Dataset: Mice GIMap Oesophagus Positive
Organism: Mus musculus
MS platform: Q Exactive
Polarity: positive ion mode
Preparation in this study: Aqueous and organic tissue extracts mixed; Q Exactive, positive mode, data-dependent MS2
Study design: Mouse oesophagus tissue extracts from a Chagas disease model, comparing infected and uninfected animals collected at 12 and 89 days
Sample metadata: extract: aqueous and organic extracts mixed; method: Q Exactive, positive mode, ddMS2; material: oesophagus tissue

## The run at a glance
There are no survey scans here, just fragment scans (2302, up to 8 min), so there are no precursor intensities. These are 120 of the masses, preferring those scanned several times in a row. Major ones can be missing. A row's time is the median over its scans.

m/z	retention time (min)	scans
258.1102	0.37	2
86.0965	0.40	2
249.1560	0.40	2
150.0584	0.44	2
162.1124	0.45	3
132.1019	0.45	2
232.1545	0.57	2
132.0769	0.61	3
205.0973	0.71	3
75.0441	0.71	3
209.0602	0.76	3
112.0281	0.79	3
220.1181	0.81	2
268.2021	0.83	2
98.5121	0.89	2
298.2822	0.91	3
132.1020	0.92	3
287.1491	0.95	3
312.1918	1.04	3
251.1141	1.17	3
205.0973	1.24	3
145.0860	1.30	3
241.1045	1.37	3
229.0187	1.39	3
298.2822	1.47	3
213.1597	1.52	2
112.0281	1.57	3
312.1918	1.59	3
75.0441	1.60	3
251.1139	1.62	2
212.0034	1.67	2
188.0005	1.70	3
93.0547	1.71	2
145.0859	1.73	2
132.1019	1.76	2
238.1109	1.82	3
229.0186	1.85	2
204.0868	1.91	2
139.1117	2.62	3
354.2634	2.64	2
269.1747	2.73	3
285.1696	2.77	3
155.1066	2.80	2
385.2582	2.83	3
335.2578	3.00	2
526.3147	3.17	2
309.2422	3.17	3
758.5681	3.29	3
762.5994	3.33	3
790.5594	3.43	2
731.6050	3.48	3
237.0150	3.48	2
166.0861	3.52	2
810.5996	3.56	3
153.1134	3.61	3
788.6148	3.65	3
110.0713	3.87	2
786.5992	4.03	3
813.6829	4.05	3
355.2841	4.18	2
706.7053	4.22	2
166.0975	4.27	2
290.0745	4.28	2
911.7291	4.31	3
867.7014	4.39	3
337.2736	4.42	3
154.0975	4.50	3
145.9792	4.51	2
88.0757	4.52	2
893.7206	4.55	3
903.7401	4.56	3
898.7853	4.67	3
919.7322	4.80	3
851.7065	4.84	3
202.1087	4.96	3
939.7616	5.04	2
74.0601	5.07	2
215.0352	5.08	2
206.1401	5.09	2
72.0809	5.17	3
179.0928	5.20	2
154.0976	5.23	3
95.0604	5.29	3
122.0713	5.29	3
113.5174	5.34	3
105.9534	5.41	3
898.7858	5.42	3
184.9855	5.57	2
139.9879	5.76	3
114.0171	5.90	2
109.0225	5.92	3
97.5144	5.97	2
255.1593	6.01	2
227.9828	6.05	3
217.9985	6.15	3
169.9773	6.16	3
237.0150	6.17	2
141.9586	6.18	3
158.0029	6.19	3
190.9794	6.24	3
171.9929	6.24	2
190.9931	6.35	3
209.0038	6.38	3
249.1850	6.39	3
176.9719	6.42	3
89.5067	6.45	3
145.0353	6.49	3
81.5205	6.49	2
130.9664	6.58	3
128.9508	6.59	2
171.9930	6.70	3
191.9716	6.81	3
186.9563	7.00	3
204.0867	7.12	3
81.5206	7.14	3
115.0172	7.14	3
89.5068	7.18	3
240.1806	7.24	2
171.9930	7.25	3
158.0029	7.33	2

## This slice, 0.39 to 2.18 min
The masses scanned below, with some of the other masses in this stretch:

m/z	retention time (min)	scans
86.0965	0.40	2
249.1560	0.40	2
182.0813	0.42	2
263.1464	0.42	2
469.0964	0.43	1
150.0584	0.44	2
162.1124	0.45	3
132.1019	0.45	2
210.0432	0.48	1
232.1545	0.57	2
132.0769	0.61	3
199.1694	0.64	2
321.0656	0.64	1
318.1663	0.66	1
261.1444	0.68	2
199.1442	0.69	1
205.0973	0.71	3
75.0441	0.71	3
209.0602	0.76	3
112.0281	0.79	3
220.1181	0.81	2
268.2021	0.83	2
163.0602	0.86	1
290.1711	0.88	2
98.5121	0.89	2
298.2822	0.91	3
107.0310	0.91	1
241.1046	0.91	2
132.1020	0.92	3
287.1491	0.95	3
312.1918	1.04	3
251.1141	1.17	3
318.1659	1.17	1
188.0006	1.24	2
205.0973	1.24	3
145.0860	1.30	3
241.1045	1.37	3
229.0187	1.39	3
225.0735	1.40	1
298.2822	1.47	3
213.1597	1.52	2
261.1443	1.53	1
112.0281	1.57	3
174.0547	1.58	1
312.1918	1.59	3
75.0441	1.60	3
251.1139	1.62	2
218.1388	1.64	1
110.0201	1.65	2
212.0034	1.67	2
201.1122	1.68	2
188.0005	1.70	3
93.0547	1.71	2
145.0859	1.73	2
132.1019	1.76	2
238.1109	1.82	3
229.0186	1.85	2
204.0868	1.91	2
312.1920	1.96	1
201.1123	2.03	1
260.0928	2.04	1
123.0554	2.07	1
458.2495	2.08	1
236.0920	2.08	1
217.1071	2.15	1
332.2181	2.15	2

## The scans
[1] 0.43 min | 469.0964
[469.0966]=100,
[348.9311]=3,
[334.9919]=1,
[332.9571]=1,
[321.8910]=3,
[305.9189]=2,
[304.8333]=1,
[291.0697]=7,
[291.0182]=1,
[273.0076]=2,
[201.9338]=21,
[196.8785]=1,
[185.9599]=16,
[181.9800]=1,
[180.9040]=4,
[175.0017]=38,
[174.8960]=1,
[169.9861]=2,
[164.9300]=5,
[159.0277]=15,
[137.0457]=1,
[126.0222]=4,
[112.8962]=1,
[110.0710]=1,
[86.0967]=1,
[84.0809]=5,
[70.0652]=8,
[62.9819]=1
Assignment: By mass alone: 84.0809 C5H10N+, 70.0652 C4H8N+. Formula: undetermined. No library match.

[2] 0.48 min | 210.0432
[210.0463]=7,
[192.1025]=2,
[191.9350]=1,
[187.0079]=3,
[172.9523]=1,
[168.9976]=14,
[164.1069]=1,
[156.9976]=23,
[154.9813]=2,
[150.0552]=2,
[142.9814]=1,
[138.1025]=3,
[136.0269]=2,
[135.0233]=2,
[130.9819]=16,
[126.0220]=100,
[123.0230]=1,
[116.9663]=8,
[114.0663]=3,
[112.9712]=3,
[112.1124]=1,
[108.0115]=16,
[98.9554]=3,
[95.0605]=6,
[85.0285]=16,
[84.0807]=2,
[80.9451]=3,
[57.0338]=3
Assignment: Tentative composition C6H12NO5S+.
Peak assignments: m/z 126.0220 C2H8NO3S+ (C4H4O2 lost); m/z 108.0115 C2H6NO2S+; m/z 85.0285 C4H5O2+

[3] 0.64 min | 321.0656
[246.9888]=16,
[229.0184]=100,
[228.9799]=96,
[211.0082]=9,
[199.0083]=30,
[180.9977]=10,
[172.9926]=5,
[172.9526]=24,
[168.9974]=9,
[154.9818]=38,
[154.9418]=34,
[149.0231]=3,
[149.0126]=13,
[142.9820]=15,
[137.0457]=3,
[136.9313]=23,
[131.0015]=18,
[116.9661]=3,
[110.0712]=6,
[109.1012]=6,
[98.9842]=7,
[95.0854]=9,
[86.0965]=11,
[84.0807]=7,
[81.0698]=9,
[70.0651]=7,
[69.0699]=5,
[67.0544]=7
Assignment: By mass alone: 110.0712 C5H8N3+, 109.1012 C8H13+, 95.0854 C7H11+, 86.0965 C5H12N+, 84.0807 C5H10N+, 81.0698 C6H9+, 70.0651 C4H8N+, 69.0699 C5H9+, 67.0544 C5H7+. Formula: undetermined. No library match.

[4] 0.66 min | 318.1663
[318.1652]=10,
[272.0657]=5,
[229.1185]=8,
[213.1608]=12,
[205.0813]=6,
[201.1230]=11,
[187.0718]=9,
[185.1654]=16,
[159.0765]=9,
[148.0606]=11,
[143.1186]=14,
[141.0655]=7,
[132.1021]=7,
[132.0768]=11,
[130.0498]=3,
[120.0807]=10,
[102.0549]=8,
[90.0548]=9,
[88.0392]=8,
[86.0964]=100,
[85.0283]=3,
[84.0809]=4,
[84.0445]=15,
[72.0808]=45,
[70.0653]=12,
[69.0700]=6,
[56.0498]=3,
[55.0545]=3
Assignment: Ion C13H24N3O6+, likely [M+H]+ of C13H23N3O6; structure open.
Peak assignments: m/z 318.1652 C13H24N3O6+ precursor; m/z 229.1185 C10H17N2O4+ (C3H7NO2 lost); m/z 213.1608 C11H21N2O2+; m/z 205.0813 C7H13N2O5+; m/z 201.1230 C9H17N2O3+; m/z 187.0718 C7H11N2O4+; m/z 185.1654 C10H21N2O+; m/z 159.0765 C6H11N2O3+; m/z 148.0606 C5H10NO4+; m/z 143.1186 C7H15N2O+; m/z 141.0655 C6H9N2O2+; m/z 132.1021 C6H14NO2+; m/z 132.0768 C4H10N3O2+; m/z 120.0807 C8H10N+; m/z 102.0549 C4H8NO2+; m/z 90.0548 C3H8NO2+; m/z 88.0392 C3H6NO2+; m/z 86.0964 C5H12N+; m/z 84.0445 C4H6NO+; m/z 72.0808 C4H10N+; m/z 70.0653 C4H8N+; m/z 69.0700 C5H9+

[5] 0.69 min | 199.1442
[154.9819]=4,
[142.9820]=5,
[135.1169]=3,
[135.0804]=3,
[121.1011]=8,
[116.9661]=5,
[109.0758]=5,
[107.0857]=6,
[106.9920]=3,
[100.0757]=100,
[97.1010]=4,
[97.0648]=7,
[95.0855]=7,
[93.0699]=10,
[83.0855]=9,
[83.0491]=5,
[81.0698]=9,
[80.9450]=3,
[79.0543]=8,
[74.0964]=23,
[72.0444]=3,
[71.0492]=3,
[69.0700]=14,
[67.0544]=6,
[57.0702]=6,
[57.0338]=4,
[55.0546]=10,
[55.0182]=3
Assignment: The ion is C10H19N2O2+.
Peak assignments: m/z 121.1011 C9H13+ (CH6N2O2 lost); m/z 109.0758 C6H9N2+ (C4H10O2 lost); m/z 107.0857 C8H11+ (C2H8N2O2 lost); m/z 100.0757 C5H10NO+ (C5H9NO lost); m/z 97.0648 C6H9O+; m/z 95.0855 C7H11+; m/z 93.0699 C7H9+; m/z 83.0855 C6H11+; m/z 83.0491 C5H7O+; m/z 81.0698 C6H9+; m/z 79.0543 C6H7+; m/z 74.0964 C4H12N+; m/z 69.0700 C5H9+; m/z 67.0544 C5H7+; m/z 57.0702 C4H9+; m/z 57.0338 C3H5O+; m/z 55.0546 C4H7+

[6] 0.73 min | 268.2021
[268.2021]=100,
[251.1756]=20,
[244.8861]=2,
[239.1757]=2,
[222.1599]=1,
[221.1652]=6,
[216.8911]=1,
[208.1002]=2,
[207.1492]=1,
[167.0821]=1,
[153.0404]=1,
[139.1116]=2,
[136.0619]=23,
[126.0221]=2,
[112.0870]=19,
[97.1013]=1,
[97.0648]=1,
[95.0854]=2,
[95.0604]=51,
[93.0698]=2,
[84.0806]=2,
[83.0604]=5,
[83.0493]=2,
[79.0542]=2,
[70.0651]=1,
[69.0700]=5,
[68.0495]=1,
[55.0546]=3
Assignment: Ion C14H26N3O2+, likely [M+H]+ of C14H25N3O2; structure open. This scan alone may not settle the call.
Peak assignments: m/z 268.2021 C14H26N3O2+ precursor; m/z 251.1756 C14H23N2O2+ (NH3 lost); m/z 239.1757 C13H23N2O2+ (CH3N lost); m/z 221.1652 C13H21N2O+ (CH5NO lost); m/z 112.0870 C5H10N3+; m/z 95.0604 C5H7N2+; m/z 83.0604 C4H7N2+; m/z 83.0493 C5H7O+; m/z 69.0700 C5H9+; m/z 55.0546 C4H7+

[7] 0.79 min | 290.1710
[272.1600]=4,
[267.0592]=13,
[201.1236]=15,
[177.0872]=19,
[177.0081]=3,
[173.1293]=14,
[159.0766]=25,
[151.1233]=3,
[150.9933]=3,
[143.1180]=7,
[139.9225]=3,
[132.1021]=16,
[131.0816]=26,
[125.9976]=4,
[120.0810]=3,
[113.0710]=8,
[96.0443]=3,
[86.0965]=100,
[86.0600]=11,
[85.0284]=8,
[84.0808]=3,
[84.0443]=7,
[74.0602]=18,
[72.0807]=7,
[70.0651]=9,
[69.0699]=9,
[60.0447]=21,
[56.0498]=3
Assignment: Ion C12H24N3O5+, likely [M+H]+ of C12H23N3O5; structure open. Class: Carboxylic acids and derivatives.
Chance of each structure for C12H23N3O5 [M+H]+: 14% Gly-Thr-Leu, CC(C)CC(NC(=O)C(NC(=O)CN)C(C)O)C(=O)O; 3% Gly-Thr-Ile, CCC(C)C(NC(=O)C(NC(=O)CN)C(C)O)C(=O)O; 83% something else
Peak assignments: m/z 201.1236 C9H17N2O3+ (C3H7NO2 lost); m/z 177.0872 C6H13N2O4+; m/z 173.1293 C8H17N2O2+; m/z 159.0766 C6H11N2O3+; m/z 143.1180 C7H15N2O+; m/z 132.1021 C6H14NO2+; m/z 131.0816 C5H11N2O2+; m/z 113.0710 C5H9N2O+; m/z 86.0965 C5H12N+; m/z 86.0600 C4H8NO+; m/z 85.0284 C4H5O2+; m/z 84.0443 C4H6NO+; m/z 74.0602 C3H8NO+; m/z 72.0807 C4H10N+; m/z 70.0651 C4H8N+; m/z 69.0699 C5H9+; m/z 60.0447 C2H6NO+

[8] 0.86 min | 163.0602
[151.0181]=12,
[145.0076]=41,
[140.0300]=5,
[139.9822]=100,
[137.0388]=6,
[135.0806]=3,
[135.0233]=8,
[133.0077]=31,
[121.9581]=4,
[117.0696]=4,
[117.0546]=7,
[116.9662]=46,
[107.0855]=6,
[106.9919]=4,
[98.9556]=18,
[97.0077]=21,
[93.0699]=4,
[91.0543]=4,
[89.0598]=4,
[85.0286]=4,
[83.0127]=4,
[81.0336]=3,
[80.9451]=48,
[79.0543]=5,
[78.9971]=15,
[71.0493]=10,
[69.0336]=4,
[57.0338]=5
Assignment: Tentative composition C6H11O5+. This scan alone may not settle the call. Much of the strong signal is not assigned to this ion.

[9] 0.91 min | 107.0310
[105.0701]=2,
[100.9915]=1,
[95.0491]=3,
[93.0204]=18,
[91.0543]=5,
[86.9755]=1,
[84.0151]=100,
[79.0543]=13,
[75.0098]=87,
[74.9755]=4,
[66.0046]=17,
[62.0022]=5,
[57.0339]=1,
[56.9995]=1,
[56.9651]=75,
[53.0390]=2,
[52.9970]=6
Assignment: Formula: undetermined. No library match.

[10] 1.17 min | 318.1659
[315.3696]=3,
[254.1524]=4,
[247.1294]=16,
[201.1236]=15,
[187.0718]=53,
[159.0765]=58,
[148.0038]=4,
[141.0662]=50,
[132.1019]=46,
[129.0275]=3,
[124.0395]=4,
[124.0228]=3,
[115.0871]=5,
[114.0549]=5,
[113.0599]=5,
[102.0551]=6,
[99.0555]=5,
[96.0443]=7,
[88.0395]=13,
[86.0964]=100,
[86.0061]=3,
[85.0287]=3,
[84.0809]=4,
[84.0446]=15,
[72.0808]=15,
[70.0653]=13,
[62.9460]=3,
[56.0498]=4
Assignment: Ion C13H24N3O6+, likely [M+H]+ of C13H23N3O6; structure open.
Chance of each structure for C13H23N3O6 [M+H]+: 9% Glu-Gly-Ile, CCC(C)C(NC(=O)CNC(=O)C(N)CCC(=O)O)C(=O)O; 4% Glu-Gly-Leu, CC(C)CC(NC(=O)CNC(=O)C(N)CCC(=O)O)C(=O)O; 4% Gly-Glu-Ile, CCC(C)C(NC(=O)C(CCC(=O)O)NC(=O)CN)C(=O)O; 3% Gly-Glu-Leu, CC(C)CC(NC(=O)C(CCC(=O)O)NC(=O)CN)C(=O)O; 80% something else
Peak assignments: m/z 247.1294 C10H19N2O5+ (C3H5NO lost); m/z 201.1236 C9H17N2O3+; m/z 187.0718 C7H11N2O4+; m/z 159.0765 C6H11N2O3+; m/z 141.0662 C6H9N2O2+; m/z 132.1019 C6H14NO2+; m/z 115.0871 C5H11N2O+; m/z 114.0549 C5H8NO2+; m/z 113.0599 C6H9O2+; m/z 102.0551 C4H8NO2+; m/z 99.0555 C4H7N2O+; m/z 96.0443 C5H6NO+; m/z 88.0395 C3H6NO2+; m/z 86.0964 C5H12N+; m/z 84.0809 C5H10N+; m/z 84.0446 C4H6NO+; m/z 72.0808 C4H10N+; m/z 70.0653 C4H8N+

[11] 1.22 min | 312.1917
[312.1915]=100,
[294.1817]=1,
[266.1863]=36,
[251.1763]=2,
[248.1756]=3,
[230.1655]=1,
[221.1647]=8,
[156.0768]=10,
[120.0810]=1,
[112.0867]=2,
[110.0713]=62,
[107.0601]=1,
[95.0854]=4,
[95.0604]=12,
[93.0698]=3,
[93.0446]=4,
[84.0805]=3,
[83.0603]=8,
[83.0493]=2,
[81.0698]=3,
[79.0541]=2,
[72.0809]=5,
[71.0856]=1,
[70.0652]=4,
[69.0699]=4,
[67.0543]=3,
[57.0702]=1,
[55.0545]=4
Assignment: Level 3: related to the [M+H]+ ion of a known compound, CCCCCCCCC(=O)NC(Cc1c[nH]cn1)C(=O)O, with +O (+15.9949 Da). (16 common, 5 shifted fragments) Formula C15H25N3O4, [M+H]+. Most simply an extra oxygen (hydroxylated or oxidized form), position undetermined. The link is tentative.
Peak assignments: m/z 312.1915 C15H26N3O4+ precursor; m/z 266.1863 C14H24N3O2+ (CH2O2 lost); m/z 251.1763 C14H23N2O2+ (CH3NO2 lost); m/z 248.1756 C14H22N3O+ (CH2O2 + H2O lost); m/z 156.0768 C6H10N3O2+; m/z 120.0810 C8H10N+; m/z 112.0867 C5H10N3+; m/z 110.0713 C5H8N3+; m/z 95.0604 C5H7N2+; m/z 93.0446 C5H5N2+; m/z 84.0805 C5H10N+; m/z 83.0603 C4H7N2+; m/z 81.0698 C6H9+; m/z 72.0809 C4H10N+; m/z 70.0652 C4H8N+; m/z 55.0545 C4H7+

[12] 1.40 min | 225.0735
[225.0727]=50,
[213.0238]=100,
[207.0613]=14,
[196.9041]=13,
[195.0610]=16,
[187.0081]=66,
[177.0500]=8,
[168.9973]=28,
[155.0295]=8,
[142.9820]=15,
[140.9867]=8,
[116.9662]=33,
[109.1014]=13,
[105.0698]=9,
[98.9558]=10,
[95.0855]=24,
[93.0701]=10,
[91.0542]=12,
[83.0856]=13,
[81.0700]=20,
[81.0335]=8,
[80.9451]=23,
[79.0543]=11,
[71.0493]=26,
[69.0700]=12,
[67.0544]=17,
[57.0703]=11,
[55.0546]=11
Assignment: Tentative composition C9H14NaO5+. Another ion of the same compound would help confirm this.

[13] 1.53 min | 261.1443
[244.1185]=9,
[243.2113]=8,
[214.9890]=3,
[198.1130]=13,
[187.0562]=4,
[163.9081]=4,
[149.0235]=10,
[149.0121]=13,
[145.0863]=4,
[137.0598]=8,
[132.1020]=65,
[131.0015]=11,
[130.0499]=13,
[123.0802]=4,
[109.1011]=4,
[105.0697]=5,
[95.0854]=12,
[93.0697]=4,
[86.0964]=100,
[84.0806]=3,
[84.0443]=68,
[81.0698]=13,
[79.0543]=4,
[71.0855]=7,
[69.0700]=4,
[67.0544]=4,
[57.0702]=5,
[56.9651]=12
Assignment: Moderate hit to gamma-Glutamylleucine, CC(C)CC(N=C(O)CCC(N)C(=O)O)C(=O)O; C11H20N2O5 as [M+H]+. The formula is firmer than the structure.
Peak assignments: m/z 244.1185 C11H18NO5+ (NH3 lost); m/z 198.1130 C10H16NO3+ (CH5NO2 lost); m/z 132.1020 C6H14NO2+; m/z 130.0499 C5H8NO3+; m/z 86.0964 C5H12N+; m/z 84.0443 C4H6NO+

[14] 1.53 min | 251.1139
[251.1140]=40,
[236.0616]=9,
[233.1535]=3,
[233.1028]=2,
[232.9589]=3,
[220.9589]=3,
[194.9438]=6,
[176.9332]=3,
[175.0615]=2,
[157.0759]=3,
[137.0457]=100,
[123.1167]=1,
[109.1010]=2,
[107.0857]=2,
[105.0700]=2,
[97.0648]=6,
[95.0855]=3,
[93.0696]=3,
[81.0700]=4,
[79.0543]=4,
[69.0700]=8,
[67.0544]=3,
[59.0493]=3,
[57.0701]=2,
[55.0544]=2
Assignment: Tentative composition C11H15N4O3+. This scan alone may not settle the call.
Peak assignments: m/z 251.1140 C11H15N4O3+ precursor; m/z 137.0457 C5H5N4O+; m/z 97.0648 C6H9O+; m/z 69.0700 C5H9+

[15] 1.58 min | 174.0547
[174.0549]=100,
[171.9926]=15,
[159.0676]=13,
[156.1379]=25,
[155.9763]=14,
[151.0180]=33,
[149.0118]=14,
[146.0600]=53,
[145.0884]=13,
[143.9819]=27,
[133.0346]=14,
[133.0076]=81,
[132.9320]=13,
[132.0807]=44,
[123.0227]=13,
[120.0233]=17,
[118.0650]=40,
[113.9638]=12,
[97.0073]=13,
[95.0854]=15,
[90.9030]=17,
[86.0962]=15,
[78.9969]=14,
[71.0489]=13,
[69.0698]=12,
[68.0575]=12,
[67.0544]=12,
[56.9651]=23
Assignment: Tentative composition C10H8NO2+.

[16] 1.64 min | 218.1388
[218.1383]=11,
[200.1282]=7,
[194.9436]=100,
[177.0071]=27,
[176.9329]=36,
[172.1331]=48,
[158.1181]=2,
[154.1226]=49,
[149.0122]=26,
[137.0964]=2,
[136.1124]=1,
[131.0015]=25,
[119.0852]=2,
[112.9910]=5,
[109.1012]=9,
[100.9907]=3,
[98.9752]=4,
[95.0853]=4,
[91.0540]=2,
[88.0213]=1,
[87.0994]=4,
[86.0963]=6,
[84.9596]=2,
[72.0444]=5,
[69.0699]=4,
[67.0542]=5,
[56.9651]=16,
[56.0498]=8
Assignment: The ion is C10H20NO4+. Much of the strong signal is not assigned to this ion.

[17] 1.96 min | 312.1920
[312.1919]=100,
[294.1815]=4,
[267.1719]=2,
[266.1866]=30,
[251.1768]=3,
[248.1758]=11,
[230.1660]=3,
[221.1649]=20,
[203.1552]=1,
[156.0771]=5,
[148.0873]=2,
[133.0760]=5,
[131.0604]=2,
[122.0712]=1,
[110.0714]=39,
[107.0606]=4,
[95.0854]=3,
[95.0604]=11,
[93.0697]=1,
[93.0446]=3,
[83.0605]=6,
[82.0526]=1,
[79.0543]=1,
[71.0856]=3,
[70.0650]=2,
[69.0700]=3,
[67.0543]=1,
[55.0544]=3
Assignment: Ion C15H26N3O4+, likely [M+H]+ of C15H25N3O4; structure open. Class: Carboxylic acids and derivatives.
Chance of each structure for C15H25N3O4 [M+H]+: 29% CCCCCC1OC(O)CC1n1cnc(CC(N)C(=O)O)c1; 4% O=C(CCCCCCCCO)NC(Cc1cnc[nH]1)C(=O)O (in silico); 67% something else
Peak assignments: m/z 312.1919 C15H26N3O4+ precursor; m/z 294.1815 C15H24N3O3+ (H2O lost); m/z 266.1866 C14H24N3O2+ (CH2O2 lost); m/z 248.1758 C14H22N3O+ (CH2O2 + H2O lost); m/z 230.1660 C14H20N3+; m/z 221.1649 C13H21N2O+ (C2H5NO3 lost); m/z 156.0771 C6H10N3O2+; m/z 148.0873 C8H10N3+; m/z 133.0760 C8H9N2+; m/z 131.0604 C8H7N2+; m/z 110.0714 C5H8N3+; m/z 107.0606 C6H7N2+; m/z 95.0854 C7H11+; m/z 95.0604 C5H7N2+; m/z 93.0446 C5H5N2+; m/z 83.0605 C4H7N2+; m/z 71.0856 C5H11+; m/z 70.0650 C4H8N+; m/z 69.0700 C5H9+; m/z 55.0544 C4H7+

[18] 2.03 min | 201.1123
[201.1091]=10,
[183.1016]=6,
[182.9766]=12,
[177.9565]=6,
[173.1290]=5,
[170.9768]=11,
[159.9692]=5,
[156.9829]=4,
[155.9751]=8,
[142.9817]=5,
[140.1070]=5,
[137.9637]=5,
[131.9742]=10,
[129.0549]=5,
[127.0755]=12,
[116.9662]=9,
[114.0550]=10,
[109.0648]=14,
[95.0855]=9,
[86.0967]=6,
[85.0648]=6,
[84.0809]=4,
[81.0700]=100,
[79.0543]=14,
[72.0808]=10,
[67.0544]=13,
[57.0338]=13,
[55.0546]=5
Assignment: The ion is C10H17O4+.
Peak assignments: m/z 183.1016 C10H15O3+ (H2O lost); m/z 129.0549 C6H9O3+ (C4H8O lost); m/z 127.0755 C7H11O2+ (C3H6O2 lost); m/z 109.0648 C7H9O+ (C3H8O3 lost); m/z 95.0855 C7H11+; m/z 85.0648 C5H9O+; m/z 81.0700 C6H9+; m/z 79.0543 C6H7+; m/z 67.0544 C5H7+; m/z 57.0338 C3H5O+; m/z 55.0546 C4H7+

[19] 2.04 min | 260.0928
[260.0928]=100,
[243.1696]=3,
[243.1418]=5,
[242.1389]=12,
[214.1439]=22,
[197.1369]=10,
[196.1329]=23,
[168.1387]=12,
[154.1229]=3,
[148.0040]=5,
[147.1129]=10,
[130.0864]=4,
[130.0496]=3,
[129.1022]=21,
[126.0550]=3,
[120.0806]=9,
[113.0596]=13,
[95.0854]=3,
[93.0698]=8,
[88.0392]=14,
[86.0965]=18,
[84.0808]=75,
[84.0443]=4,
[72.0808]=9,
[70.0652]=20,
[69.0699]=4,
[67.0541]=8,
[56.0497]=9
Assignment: Ion C9H19NNaO4S+, likely [M+Na]+ of C9H19NO4S; structure open. Another ion of the same compound would help confirm this.
Peak assignments: m/z 260.0928 C9H19NNaO4S+ precursor; m/z 148.0040 C2H7NNaO3S+; m/z 130.0864 C6H12NO2+; m/z 130.0496 C5H8NO3+; m/z 120.0806 C8H10N+; m/z 113.0596 C6H9O2+; m/z 95.0854 C7H11+; m/z 93.0698 C7H9+; m/z 88.0392 C3H6NO2+; m/z 86.0965 C5H12N+; m/z 84.0808 C5H10N+; m/z 84.0443 C4H6NO+; m/z 72.0808 C4H10N+; m/z 70.0652 C4H8N+; m/z 69.0699 C5H9+; m/z 67.0541 C5H7+; m/z 56.0497 C3H6N+

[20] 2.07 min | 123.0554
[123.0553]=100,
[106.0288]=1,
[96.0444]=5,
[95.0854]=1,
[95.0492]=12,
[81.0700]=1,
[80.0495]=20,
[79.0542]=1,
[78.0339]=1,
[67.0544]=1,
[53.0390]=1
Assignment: [M+H]+ of C6H6N2O; a weak lead is Nicotinamide, NC(=O)c1cccnc1 or something close to it.
Chance of each structure for C6H6N2O [M+H]+: 41% Nicotinamide, NC(=O)c1cccnc1; 59% something else
Peak assignments: m/z 123.0553 C6H7N2O+ precursor; m/z 106.0288 C6H4NO+ (NH3 lost); m/z 96.0444 C5H6NO+ (HCN lost); m/z 80.0495 C5H6N+ (HNCO lost); m/z 67.0544 C5H7+ (CN2O lost); m/z 53.0390 C4H5+ (C2H2N2O lost)

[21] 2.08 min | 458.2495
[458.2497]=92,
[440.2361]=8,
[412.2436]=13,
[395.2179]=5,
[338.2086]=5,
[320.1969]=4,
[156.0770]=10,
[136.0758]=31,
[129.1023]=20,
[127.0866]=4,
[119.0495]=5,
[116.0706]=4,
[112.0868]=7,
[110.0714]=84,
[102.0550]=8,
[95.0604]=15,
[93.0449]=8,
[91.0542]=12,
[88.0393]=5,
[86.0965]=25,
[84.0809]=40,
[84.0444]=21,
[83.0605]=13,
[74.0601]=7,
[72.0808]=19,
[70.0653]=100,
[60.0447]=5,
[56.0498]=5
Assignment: Tentative composition C21H36N3O8+.
Peak assignments: m/z 458.2497 C21H36N3O8+ precursor; m/z 412.2436 C20H34N3O6+ (CH2O2 lost); m/z 395.2179 C20H31N2O6+ (CH5NO2 lost); m/z 320.1969 C17H26N3O3+; m/z 156.0770 C6H10N3O2+; m/z 136.0758 C8H10NO+; m/z 129.1023 C6H13N2O+; m/z 127.0866 C6H11N2O+; m/z 119.0495 C8H7O+; m/z 112.0868 C5H10N3+; m/z 110.0714 C5H8N3+; m/z 102.0550 C4H8NO2+; m/z 95.0604 C5H7N2+; m/z 93.0449 C5H5N2+; m/z 91.0542 C7H7+; m/z 88.0393 C3H6NO2+; m/z 86.0965 C5H12N+; m/z 84.0809 C5H10N+; m/z 84.0444 C4H6NO+; m/z 83.0605 C4H7N2+; m/z 74.0601 C3H8NO+; m/z 72.0808 C4H10N+; m/z 70.0653 C4H8N+; m/z 60.0447 C2H6NO+; m/z 56.0498 C3H6N+

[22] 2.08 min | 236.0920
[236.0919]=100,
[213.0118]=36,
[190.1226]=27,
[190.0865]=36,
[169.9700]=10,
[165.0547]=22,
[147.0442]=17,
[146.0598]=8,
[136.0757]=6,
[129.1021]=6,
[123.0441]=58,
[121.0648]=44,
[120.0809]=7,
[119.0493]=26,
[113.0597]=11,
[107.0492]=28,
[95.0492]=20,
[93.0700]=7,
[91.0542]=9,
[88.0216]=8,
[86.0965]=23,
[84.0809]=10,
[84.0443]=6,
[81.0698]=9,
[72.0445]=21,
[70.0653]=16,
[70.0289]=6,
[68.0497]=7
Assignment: Tentative composition C12H14NO4+.
Chance of each structure for C12H13NO4 [M+H]+: 13% O=CC=CNC(Cc1ccc(O)cc1)C(=O)O (in silico); 7% 3-(4-hydroxyphenyl)-2-(prop-2-enoylamino)propanoic acid, C=CC(=O)NC(Cc1ccc(O)cc1)C(=O)O; 80% something else
Peak assignments: m/z 236.0919 C12H14NO4+ precursor; m/z 190.0865 C11H12NO2+ (CH2O2 lost); m/z 165.0547 C9H9O3+ (C3H5NO lost); m/z 147.0442 C9H7O2+ (C3H7NO2 lost); m/z 146.0598 C9H8NO+ (C3H6O3 lost); m/z 136.0757 C8H10NO+; m/z 123.0441 C7H7O2+; m/z 121.0648 C8H9O+; m/z 120.0809 C8H10N+; m/z 119.0493 C8H7O+; m/z 113.0597 C6H9O2+; m/z 107.0492 C7H7O+; m/z 95.0492 C6H7O+; m/z 93.0700 C7H9+; m/z 91.0542 C7H7+; m/z 84.0809 C5H10N+; m/z 84.0443 C4H6NO+; m/z 81.0698 C6H9+; m/z 72.0445 C3H6NO+; m/z 70.0653 C4H8N+; m/z 70.0289 C3H4NO+; m/z 68.0497 C4H6N+

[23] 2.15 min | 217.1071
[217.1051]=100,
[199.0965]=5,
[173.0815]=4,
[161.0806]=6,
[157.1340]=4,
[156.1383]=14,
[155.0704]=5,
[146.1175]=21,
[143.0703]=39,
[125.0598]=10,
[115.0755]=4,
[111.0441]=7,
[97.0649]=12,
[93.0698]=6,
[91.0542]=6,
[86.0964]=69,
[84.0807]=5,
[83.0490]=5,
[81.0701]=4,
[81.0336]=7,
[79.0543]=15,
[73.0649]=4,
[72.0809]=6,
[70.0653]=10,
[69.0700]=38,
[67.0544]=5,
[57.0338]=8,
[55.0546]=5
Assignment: By mass alone: 155.0704 C8H11O3+, 143.0703 C7H11O3+, 125.0598 C7H9O2+, 115.0755 C6H11O2+, 111.0441 C6H7O2+, 97.0649 C6H9O+, 93.0698 C7H9+, 86.0964 C5H12N+, 84.0807 C5H10N+, 83.0490 C5H7O+, 81.0701 C6H9+, 81.0336 C5H5O+, 79.0543 C6H7+, 73.0649 C4H9O+, 72.0809 C4H10N+, 70.0653 C4H8N+, 69.0700 C5H9+, 67.0544 C5H7+, 57.0338 C3H5O+, 55.0546 C4H7+. Formula: undetermined. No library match.

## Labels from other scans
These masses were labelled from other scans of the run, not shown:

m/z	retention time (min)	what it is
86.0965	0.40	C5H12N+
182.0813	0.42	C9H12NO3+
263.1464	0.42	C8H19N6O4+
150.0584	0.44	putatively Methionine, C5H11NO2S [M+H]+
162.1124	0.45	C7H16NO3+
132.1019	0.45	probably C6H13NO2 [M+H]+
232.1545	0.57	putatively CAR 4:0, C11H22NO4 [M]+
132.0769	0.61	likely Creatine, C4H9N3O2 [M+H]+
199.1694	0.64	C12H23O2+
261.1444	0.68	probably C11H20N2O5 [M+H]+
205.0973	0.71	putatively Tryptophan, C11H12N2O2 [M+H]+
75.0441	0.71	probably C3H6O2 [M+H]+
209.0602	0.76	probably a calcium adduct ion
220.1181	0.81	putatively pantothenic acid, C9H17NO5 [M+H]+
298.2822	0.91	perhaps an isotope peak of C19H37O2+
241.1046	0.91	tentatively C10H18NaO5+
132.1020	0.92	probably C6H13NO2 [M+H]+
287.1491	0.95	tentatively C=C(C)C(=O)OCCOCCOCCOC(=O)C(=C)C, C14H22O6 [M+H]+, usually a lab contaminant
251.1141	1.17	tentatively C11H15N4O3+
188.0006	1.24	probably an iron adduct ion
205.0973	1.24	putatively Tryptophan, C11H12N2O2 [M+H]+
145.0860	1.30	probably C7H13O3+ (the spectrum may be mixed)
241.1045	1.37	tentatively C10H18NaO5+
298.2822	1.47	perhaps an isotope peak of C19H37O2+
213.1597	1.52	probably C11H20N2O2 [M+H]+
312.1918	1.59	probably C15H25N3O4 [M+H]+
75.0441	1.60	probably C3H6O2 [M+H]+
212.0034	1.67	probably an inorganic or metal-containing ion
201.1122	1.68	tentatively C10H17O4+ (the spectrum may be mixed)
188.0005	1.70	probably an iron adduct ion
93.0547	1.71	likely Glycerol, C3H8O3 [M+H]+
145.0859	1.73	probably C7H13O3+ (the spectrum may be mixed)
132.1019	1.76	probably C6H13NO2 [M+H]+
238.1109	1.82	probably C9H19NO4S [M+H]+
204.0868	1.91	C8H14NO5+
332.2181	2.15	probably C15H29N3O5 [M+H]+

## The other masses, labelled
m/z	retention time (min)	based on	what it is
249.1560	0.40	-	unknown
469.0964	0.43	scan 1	unknown
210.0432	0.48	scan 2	tentatively C6H12NO5S+
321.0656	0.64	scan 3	unknown
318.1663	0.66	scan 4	probably C13H23N3O6 [M+H]+
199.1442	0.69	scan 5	C10H19N2O2+
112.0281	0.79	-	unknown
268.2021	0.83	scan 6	probably C14H25N3O2 [M+H]+
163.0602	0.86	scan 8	tentatively C6H11O5+ (the spectrum may be mixed)
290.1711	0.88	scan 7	probably C12H23N3O5 [M+H]+
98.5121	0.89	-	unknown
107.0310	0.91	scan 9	unknown
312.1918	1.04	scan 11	probably C15H25N3O4 [M+H]+
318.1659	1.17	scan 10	probably C13H23N3O6 [M+H]+
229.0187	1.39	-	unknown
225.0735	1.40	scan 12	tentatively C9H14NaO5+
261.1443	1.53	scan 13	tentatively gamma-Glutamylleucine or an isomer, C11H20N2O5 [M+H]+
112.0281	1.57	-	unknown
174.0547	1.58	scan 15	tentatively C10H8NO2+
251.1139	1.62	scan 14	tentatively C11H15N4O3+
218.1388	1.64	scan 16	probably C10H20NO4+ (the spectrum may be mixed)
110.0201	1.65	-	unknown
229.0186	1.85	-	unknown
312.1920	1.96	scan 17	probably C15H25N3O4 [M+H]+
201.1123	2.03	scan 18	C10H17O4+
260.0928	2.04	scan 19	probably C9H19NO4S [M+Na]+
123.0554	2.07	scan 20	tentatively Nicotinamide or an isomer, C6H6N2O [M+H]+
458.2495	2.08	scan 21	tentatively C21H36N3O8+
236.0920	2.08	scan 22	tentatively C12H14NO4+
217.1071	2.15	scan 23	unknown